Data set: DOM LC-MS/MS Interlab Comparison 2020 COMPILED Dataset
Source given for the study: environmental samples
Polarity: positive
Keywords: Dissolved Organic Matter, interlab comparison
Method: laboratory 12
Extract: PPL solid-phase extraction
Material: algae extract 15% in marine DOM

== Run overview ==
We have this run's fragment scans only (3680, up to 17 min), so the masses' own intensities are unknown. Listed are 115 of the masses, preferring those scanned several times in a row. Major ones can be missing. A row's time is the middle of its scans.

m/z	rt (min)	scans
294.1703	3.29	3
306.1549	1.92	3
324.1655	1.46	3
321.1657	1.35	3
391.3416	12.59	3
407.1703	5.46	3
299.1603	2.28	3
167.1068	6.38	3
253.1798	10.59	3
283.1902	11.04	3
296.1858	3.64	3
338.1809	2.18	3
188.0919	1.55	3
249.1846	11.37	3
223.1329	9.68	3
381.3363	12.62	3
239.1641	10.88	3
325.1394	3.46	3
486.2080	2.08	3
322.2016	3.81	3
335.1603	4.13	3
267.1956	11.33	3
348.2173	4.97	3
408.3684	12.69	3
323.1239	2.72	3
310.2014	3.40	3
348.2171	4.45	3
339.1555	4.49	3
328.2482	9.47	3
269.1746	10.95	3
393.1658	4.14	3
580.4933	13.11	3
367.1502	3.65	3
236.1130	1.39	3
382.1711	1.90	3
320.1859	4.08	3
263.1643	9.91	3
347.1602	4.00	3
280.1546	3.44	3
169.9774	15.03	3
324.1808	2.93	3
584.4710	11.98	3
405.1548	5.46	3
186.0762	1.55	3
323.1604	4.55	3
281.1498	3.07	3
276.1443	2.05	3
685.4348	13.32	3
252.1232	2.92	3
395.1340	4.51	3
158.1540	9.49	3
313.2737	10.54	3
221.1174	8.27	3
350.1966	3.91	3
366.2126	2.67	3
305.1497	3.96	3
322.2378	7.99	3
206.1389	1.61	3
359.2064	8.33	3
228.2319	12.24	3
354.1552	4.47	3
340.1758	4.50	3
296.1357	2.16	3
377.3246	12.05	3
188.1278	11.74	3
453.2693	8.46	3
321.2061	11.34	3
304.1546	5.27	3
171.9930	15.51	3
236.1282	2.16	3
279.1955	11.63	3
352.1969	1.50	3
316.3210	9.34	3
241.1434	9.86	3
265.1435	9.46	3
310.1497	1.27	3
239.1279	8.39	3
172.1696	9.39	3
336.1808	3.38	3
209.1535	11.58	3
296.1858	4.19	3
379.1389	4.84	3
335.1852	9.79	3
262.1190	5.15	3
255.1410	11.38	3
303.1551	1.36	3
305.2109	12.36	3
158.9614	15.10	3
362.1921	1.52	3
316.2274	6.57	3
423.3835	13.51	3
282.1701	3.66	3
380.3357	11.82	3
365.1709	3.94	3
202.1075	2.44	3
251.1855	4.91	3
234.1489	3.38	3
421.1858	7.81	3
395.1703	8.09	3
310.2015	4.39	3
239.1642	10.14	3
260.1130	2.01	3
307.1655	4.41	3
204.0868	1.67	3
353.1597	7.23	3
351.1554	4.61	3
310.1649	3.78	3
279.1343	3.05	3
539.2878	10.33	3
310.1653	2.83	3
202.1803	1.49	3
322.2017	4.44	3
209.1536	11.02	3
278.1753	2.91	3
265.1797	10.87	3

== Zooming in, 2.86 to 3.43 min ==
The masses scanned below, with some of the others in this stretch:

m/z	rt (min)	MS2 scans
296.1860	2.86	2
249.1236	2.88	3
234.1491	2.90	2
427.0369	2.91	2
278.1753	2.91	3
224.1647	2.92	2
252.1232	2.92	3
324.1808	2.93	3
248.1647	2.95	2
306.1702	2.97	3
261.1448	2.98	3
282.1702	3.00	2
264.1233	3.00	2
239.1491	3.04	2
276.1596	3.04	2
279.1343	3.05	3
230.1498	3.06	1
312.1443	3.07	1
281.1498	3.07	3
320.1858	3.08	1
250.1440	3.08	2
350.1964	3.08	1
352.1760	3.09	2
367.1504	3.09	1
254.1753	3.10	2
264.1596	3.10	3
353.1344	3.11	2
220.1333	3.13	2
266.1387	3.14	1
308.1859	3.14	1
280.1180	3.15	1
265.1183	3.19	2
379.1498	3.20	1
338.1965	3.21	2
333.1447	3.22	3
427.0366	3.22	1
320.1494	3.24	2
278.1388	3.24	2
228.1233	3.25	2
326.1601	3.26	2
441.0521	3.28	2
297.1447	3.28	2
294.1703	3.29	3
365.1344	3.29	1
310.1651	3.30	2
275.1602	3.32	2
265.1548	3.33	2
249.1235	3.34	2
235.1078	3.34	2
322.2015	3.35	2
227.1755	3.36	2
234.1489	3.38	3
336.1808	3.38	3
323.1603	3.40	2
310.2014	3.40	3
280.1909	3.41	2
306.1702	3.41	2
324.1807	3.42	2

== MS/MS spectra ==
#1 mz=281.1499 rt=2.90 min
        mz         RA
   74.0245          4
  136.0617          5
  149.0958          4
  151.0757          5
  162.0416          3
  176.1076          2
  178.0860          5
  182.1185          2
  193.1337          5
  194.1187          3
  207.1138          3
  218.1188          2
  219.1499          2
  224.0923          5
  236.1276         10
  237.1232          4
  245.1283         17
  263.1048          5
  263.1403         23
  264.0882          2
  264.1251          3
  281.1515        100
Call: Tentative composition C14H21N2O4+. (p = 0.54).
Fragment ions:
- 74.0245 = C2H4NO2+
- 136.0617 = C4H10NO4+ loss of C10H11N
- 149.0958 = C10H13O+ loss of C4H8N2O3
- 151.0757 = C9H11O2+ loss of C5H10N2O2
- 176.1076 = C11H14NO+ loss of C3H7NO3
- 178.0860 = C10H12NO2+ loss of C4H9NO2
- 182.1185 = C10H16NO2+ loss of C4H5NO2
- 193.1337 = C11H17N2O+ loss of C3H4O3
- 194.1187 = C11H16NO2+ loss of C3H5NO2
- 207.1138 = C11H15N2O2+ loss of C3H6O2
- 218.1188 = C13H16NO2+ loss of CH5NO2
- 219.1499 = C13H19N2O+ loss of CH2O3
- 224.0923 = C11H14NO4+ loss of C3H7N
- 237.1232 = C12H17N2O3+ loss of C2H4O
- 245.1283 = C14H17N2O2+ loss of 2 H2O
- 263.1403 = C14H19N2O3+ loss of H2O
- 281.1515 = C14H21N2O4+ (precursor)

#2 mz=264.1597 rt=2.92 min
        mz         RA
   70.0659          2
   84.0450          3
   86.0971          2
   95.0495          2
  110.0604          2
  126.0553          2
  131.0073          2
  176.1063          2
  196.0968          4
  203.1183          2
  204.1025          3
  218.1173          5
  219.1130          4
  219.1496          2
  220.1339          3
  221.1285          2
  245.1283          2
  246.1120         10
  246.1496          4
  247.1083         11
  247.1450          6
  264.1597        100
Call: Tentative composition C15H22NO3+. (p = 0.88).
Fragment ions:
- 70.0659 = C4H8N+ loss of C11H14O3
- 84.0450 = C4H6NO+ loss of C11H16O2
- 86.0971 = C5H12N+ loss of C10H10O3
- 95.0495 = C6H7O+ loss of C9H15NO2
- 110.0604 = C6H8NO+ loss of C9H14O2
- 126.0553 = C6H8NO2+ loss of C9H14O
- 196.0968 = C10H14NO3+ loss of C5H8
- 204.1025 = C12H14NO2+ loss of C3H8O
- 218.1173 = C13H16NO2+ loss of C2H6O
- 220.1339 = C13H18NO2+ loss of C2H4O
- 246.1496 = C15H20NO2+ loss of H2O
- 264.1597 = C15H22NO3+ (precursor)

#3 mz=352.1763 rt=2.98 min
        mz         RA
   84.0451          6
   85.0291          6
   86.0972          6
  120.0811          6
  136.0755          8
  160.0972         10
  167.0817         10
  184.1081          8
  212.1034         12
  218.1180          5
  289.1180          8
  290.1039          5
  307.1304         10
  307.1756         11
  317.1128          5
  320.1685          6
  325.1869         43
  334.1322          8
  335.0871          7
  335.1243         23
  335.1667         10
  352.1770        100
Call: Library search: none. No confident formula. Fragments with one fitting formula: 167.0817 C8H11N2O2+, 160.0972 C7H14NO3+, 120.0811 C8H10N+, 86.0972 C5H12N+, 85.0291 C4H5O2+, 84.0451 C4H6NO+.

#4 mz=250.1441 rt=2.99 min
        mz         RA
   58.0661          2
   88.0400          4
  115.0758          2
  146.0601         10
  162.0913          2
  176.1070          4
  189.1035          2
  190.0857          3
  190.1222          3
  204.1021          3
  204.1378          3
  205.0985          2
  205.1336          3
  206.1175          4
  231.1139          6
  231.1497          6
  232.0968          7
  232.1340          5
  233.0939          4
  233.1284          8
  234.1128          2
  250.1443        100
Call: Ion formula C14H20NO3+; adduct and structure open.

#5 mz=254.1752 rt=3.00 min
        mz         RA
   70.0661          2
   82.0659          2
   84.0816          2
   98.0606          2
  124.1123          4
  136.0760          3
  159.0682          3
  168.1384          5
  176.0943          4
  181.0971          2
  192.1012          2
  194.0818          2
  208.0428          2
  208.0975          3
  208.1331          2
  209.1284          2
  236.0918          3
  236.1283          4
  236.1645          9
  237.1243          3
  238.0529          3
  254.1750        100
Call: Ion formula C14H24NO3+; adduct and structure open. (p = 0.95).
Fragment ions:
- 70.0661 = C4H8N+ loss of C10H16O3
- 82.0659 = C5H8N+ loss of C9H16O3
- 84.0816 = C5H10N+ loss of C9H14O3
- 98.0606 = C5H8NO+ loss of C9H16O2
- 124.1123 = C8H14N+ loss of C6H10O3
- 136.0760 = C8H10NO+ loss of C6H14O2
- 168.1384 = C10H18NO+ loss of C4H6O2
- 208.1331 = C12H18NO2+ loss of C2H6O
- 236.1645 = C14H22NO2+ loss of H2O
- 254.1750 = C14H24NO3+ (precursor)

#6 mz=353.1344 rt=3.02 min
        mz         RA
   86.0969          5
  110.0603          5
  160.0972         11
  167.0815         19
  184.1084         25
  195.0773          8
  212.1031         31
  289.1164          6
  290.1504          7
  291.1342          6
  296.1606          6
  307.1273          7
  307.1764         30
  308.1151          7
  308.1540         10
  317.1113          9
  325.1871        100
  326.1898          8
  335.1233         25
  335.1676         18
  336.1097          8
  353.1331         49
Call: Ion formula C16H21N2O7+; adduct and structure open. This scan alone may not settle the call.

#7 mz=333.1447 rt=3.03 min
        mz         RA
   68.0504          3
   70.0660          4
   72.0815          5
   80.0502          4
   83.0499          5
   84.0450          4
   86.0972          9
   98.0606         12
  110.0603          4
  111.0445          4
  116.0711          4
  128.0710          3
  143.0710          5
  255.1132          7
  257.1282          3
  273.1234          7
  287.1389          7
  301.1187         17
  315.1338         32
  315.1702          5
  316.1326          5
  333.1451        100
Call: Ion formula C17H21N2O5+; adduct and structure open. (p = 0.99).
Fragment ions:
- 68.0504 = C4H6N+
- 70.0660 = C4H8N+
- 72.0815 = C4H10N+
- 80.0502 = C5H6N+
- 83.0499 = C5H7O+
- 84.0450 = C4H6NO+
- 86.0972 = C5H12N+
- 98.0606 = C5H8NO+
- 110.0603 = C6H8NO+
- 111.0445 = C6H7O2+
- 116.0711 = C5H10NO2+
- 128.0710 = C6H10NO2+
- 143.0710 = C7H11O3+ loss of C10H10N2O2
- 255.1132 = C15H15N2O2+ loss of C2H6O3
- 273.1234 = C15H17N2O3+ loss of C2H4O2
- 287.1389 = C16H19N2O3+ loss of CH2O2
- 301.1187 = C16H17N2O4+ loss of CH4O
- 315.1338 = C17H19N2O4+ loss of H2O
- 333.1451 = C17H21N2O5+ (precursor)

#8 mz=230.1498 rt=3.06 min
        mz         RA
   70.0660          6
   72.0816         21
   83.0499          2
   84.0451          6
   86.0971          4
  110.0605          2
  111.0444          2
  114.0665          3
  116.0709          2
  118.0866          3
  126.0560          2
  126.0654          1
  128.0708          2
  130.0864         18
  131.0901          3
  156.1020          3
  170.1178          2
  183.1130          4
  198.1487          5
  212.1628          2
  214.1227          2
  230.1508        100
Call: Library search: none. Ranked ion formulas (unconfirmed): C10H20N3O3+ 0.32. Fragments with one fitting formula: 170.1178 C9H16NO2+, 156.1020 C8H14NO2+, 130.0864 C6H12NO2+, 128.0708 C6H10NO2+, 118.0866 C5H12NO2+, 116.0709 C5H10NO2+, 114.0665 C4H8N3O+, 111.0444 C6H7O2+, 110.0605 C6H8NO+, 86.0971 C5H12N+, 84.0451 C4H6NO+, 83.0499 C5H7O+, 72.0816 C4H10N+. Commonly read as 86.0971 (leucine or isoleucine immonium), 84.0451 (glutamate or glutamine fragment), though other structures fit.

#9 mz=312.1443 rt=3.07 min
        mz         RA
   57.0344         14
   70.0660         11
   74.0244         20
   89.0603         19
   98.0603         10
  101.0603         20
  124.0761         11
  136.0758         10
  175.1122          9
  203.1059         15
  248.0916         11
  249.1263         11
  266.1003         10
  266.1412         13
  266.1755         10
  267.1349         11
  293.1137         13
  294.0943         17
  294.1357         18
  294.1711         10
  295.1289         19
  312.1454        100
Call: Ion C15H22NO6+, likely [M+H]+ of C15H21NO6; structure open. (p = 0.94).
Structure candidates for C15H21NO6 [M+H]+, most likely first:
- Domoic acid, CC(=CC=CC(C)C(=O)O)C1CNC(C(=O)O)C1CC(=O)O, p=12%
- other, p=88%
Fragment ions:
- 57.0344 = C3H5O+
- 70.0660 = C4H8N+
- 74.0244 = C2H4NO2+
- 89.0603 = C4H9O2+
- 98.0603 = C5H8NO+
- 101.0603 = C5H9O2+
- 124.0761 = C7H10NO+ loss of C8H12O5
- 136.0758 = C8H10NO+ loss of C7H12O5
- 175.1122 = C12H15O+ loss of C3H7NO5
- 248.0916 = C13H14NO4+
- 312.1454 = C15H22NO6+ (precursor)

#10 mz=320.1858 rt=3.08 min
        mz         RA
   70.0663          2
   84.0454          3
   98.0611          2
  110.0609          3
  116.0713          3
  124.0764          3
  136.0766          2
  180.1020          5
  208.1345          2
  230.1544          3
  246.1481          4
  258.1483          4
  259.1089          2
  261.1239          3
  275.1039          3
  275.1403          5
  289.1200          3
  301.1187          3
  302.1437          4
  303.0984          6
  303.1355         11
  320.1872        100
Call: Tentative composition C18H26NO4+. This scan alone may not settle the call.

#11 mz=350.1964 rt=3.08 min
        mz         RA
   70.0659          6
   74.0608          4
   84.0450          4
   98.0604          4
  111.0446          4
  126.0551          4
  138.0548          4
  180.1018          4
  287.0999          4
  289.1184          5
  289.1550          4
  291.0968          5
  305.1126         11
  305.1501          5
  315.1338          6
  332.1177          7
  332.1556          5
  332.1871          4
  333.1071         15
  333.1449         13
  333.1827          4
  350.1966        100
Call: Tentative composition C19H28NO5+. This scan alone may not settle the call.

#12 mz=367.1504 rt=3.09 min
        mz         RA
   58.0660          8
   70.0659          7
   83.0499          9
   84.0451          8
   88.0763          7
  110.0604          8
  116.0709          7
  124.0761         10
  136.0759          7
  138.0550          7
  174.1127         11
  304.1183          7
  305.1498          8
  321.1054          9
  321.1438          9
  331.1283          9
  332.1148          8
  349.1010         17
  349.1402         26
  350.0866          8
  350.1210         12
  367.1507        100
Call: Ion C17H23N2O7+, likely [M+H]+ of C17H22N2O7; structure open. (p = 0.78).
Fragment ions:
- 58.0660 = C3H8N+
- 70.0659 = C4H8N+
- 83.0499 = C5H7O+
- 84.0451 = C4H6NO+
- 88.0763 = C4H10NO+
- 110.0604 = C6H8NO+
- 116.0709 = C5H10NO2+
- 124.0761 = C7H10NO+
- 136.0759 = C8H10NO+
- 138.0550 = C7H8NO2+
- 174.1127 = C8H16NO3+ loss of C9H7NO4
- 304.1183 = C16H18NO5+ loss of CH5NO2
- 305.1498 = C16H21N2O4+ loss of CH2O3
- 332.1148 = C17H18NO6+ loss of H2O + NH3
- 349.1402 = C17H21N2O6+ loss of H2O
- 367.1507 = C17H23N2O7+ (precursor)

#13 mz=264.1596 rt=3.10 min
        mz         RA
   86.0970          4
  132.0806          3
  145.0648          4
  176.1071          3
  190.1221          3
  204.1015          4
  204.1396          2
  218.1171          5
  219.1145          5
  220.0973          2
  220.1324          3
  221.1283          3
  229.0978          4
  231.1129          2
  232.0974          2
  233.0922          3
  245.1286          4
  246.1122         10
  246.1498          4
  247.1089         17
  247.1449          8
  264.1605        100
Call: Ion formula C15H22NO3+; adduct and structure open. This scan alone may not settle the call.

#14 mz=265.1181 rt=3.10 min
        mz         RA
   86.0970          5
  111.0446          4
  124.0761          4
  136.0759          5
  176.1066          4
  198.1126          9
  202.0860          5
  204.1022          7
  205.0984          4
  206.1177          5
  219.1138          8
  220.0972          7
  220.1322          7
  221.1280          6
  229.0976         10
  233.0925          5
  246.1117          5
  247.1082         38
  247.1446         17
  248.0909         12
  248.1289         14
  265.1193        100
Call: Ion C13H17N2O4+, likely [M+H]+ of C13H16N2O4; structure open. (p = 0.80).
Fragment ions:
- 86.0970 = C5H12N+ loss of C8H5NO4
- 111.0446 = C6H7O2+ loss of C7H10N2O2
- 124.0761 = C7H10NO+ loss of C6H7NO3
- 136.0759 = C8H10NO+ loss of C5H7NO3
- 176.1066 = C11H14NO+ loss of C2H3NO3
- 198.1126 = C10H16NO3+ loss of C3HNO
- 202.0860 = C12H12NO2+ loss of CH5NO2
- 204.1022 = C12H14NO2+ loss of CH3NO2
- 205.0984 = C11H13N2O2+ loss of C2H4O2
- 206.1177 = C12H16NO2+ loss of CHNO2
- 219.1138 = C12H15N2O2+ loss of CH2O2
- 220.0972 = C12H14NO3+ loss of CH3NO
- 229.0976 = C13H13N2O2+ loss of 2 H2O
- 233.0925 = C12H13N2O3+ loss of CH4O
- 247.1082 = C13H15N2O3+ loss of H2O
- 265.1193 = C13H17N2O4+ (precursor)

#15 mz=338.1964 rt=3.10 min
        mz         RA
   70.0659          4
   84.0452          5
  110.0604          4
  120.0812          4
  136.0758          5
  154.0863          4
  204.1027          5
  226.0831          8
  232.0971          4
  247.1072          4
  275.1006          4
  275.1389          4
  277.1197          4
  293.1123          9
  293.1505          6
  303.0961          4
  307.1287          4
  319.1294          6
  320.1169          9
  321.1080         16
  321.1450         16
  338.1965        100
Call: Tentative composition C18H28NO5+. Another ion of the same compound would help confirm this.

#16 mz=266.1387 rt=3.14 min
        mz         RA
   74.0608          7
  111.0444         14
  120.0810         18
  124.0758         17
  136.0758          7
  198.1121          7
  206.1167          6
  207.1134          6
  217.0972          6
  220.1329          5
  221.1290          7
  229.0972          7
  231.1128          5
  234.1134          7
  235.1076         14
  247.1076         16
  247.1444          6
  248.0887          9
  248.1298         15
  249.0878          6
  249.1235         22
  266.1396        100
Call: Tentative composition C14H20NO4+. (p = 0.79).
Fragment ions:
- 74.0608 = C3H8NO+ loss of C11H12O3
- 111.0444 = C6H7O2+ loss of C8H13NO2
- 120.0810 = C8H10N+ loss of C6H10O4
- 124.0758 = C7H10NO+ loss of C7H10O3
- 136.0758 = C8H10NO+ loss of C6H10O3
- 198.1121 = C10H16NO3+ loss of C4H4O
- 220.1329 = C13H18NO2+ loss of CH2O2
- 234.1134 = C13H16NO3+ loss of CH4O
- 248.1298 = C14H18NO3+ loss of H2O
- 266.1396 = C14H20NO4+ (precursor)

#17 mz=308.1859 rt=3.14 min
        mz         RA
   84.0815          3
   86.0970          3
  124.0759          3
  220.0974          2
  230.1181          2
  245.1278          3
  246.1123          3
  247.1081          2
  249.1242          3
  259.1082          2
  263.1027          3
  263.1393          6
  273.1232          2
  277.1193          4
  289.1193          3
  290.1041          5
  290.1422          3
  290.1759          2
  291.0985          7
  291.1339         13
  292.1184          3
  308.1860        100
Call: Tentative composition C17H26NO4+.

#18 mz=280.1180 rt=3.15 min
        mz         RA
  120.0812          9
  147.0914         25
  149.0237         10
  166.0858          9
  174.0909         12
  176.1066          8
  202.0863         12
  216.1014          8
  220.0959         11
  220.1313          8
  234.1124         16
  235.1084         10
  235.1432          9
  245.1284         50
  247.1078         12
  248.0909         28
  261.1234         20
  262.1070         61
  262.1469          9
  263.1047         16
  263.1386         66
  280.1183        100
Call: Ion C14H18NO5+, likely [M+H]+ of C14H17NO5; structure open.

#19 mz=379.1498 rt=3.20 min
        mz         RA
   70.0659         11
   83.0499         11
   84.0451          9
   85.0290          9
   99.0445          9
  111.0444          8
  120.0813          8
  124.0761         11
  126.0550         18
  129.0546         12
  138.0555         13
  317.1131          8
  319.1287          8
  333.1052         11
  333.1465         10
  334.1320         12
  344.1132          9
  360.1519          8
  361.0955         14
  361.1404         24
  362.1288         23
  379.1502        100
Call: Tentative composition C18H23N2O7+. (p = 0.70).
Fragment ions:
- 70.0659 = C4H8N+
- 83.0499 = C5H7O+
- 84.0451 = C4H6NO+
- 85.0290 = C4H5O2+
- 99.0445 = C5H7O2+
- 111.0444 = C6H7O2+
- 120.0813 = C8H10N+
- 124.0761 = C7H10NO+
- 126.0550 = C6H8NO2+
- 129.0546 = C6H9O3+
- 138.0555 = C7H8NO2+
- 317.1131 = C16H17N2O5+ loss of C2H6O2
- 319.1287 = C16H19N2O5+ loss of C2H4O2
- 333.1465 = C17H21N2O5+ loss of CH2O2
- 344.1132 = C18H18NO6+ loss of H2O + NH3
- 361.1404 = C18H21N2O6+ loss of H2O
- 379.1502 = C18H23N2O7+ (precursor)

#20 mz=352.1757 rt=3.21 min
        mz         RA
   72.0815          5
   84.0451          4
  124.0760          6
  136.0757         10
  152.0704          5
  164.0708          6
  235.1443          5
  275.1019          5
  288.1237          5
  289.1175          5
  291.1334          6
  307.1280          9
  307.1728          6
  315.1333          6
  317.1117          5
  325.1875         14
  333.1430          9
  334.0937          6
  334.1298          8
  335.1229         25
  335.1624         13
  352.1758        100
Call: Tentative composition C18H26NO6+. The call may need more than this one scan.

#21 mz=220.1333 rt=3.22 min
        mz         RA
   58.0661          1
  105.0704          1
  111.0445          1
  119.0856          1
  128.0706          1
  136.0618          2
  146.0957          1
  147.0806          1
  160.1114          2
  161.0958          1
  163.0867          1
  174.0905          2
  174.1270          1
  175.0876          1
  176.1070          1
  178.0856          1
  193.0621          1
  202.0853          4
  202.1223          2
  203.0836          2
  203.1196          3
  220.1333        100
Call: Ion C13H18NO2+, likely [M+H]+ of C13H17NO2; structure open.

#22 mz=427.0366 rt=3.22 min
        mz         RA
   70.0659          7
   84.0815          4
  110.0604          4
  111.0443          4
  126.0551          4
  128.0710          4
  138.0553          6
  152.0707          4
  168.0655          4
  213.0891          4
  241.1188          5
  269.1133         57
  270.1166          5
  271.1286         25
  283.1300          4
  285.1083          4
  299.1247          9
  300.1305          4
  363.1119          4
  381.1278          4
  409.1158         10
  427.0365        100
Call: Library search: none. No confident formula. Fragments with one fitting formula: 138.0553 C7H8NO2+, 128.0710 C6H10NO2+, 126.0551 C6H8NO2+, 111.0443 C6H7O2+, 110.0604 C6H8NO+, 84.0815 C5H10N+, 70.0659 C4H8N+.

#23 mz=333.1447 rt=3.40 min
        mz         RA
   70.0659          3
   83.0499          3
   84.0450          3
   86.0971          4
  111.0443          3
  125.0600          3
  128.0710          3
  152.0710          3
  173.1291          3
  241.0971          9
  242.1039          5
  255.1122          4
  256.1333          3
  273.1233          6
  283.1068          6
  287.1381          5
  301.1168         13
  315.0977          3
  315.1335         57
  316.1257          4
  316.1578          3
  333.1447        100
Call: Ion C17H21N2O5+, likely [M+H]+ of C17H20N2O5; structure open.

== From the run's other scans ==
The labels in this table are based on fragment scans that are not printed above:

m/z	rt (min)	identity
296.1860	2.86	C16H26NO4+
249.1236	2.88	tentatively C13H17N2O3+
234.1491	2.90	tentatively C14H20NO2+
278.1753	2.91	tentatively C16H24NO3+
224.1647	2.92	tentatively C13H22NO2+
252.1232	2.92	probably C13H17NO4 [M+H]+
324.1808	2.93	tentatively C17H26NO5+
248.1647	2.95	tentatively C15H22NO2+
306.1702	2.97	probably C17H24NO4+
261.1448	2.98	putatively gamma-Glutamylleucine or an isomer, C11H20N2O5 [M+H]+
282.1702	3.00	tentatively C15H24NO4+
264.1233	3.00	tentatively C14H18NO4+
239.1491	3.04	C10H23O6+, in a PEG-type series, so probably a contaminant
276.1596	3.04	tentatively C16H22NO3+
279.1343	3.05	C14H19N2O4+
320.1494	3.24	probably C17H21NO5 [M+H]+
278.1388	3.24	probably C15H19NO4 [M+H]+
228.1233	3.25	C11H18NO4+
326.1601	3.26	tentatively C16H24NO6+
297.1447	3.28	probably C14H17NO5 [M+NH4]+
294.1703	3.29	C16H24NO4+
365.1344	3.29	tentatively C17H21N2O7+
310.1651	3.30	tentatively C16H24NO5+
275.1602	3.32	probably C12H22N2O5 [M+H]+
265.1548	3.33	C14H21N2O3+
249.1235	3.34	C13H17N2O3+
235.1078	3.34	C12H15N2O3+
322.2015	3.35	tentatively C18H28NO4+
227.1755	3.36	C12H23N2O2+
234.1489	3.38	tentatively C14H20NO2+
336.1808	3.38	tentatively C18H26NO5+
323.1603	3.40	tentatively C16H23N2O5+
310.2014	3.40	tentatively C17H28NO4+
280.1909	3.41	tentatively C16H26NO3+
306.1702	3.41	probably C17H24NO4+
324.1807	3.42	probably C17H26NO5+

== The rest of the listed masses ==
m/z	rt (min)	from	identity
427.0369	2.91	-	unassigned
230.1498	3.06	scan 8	unassigned
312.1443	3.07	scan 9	probably C15H21NO6 [M+H]+
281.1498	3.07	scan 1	tentatively C14H21N2O4+
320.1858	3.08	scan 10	tentatively C18H26NO4+
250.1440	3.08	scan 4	probably C14H20NO3+
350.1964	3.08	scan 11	tentatively C19H28NO5+
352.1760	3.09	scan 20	tentatively C18H26NO6+
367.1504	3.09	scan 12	probably C17H22N2O7 [M+H]+
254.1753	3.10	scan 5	C14H24NO3+
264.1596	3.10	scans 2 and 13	tentatively C15H22NO3+
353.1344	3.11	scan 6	probably C16H21N2O7+
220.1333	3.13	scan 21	probably C13H17NO2 [M+H]+
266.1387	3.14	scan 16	tentatively C14H20NO4+
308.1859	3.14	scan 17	tentatively C17H26NO4+
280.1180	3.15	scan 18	probably C14H17NO5 [M+H]+
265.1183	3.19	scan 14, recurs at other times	probably C13H16N2O4 [M+H]+ (perhaps background, or a peak's tail)
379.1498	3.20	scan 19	tentatively C18H23N2O7+
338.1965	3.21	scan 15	tentatively C18H28NO5+
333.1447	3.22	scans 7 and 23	probably C17H20N2O5 [M+H]+
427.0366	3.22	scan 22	unassigned
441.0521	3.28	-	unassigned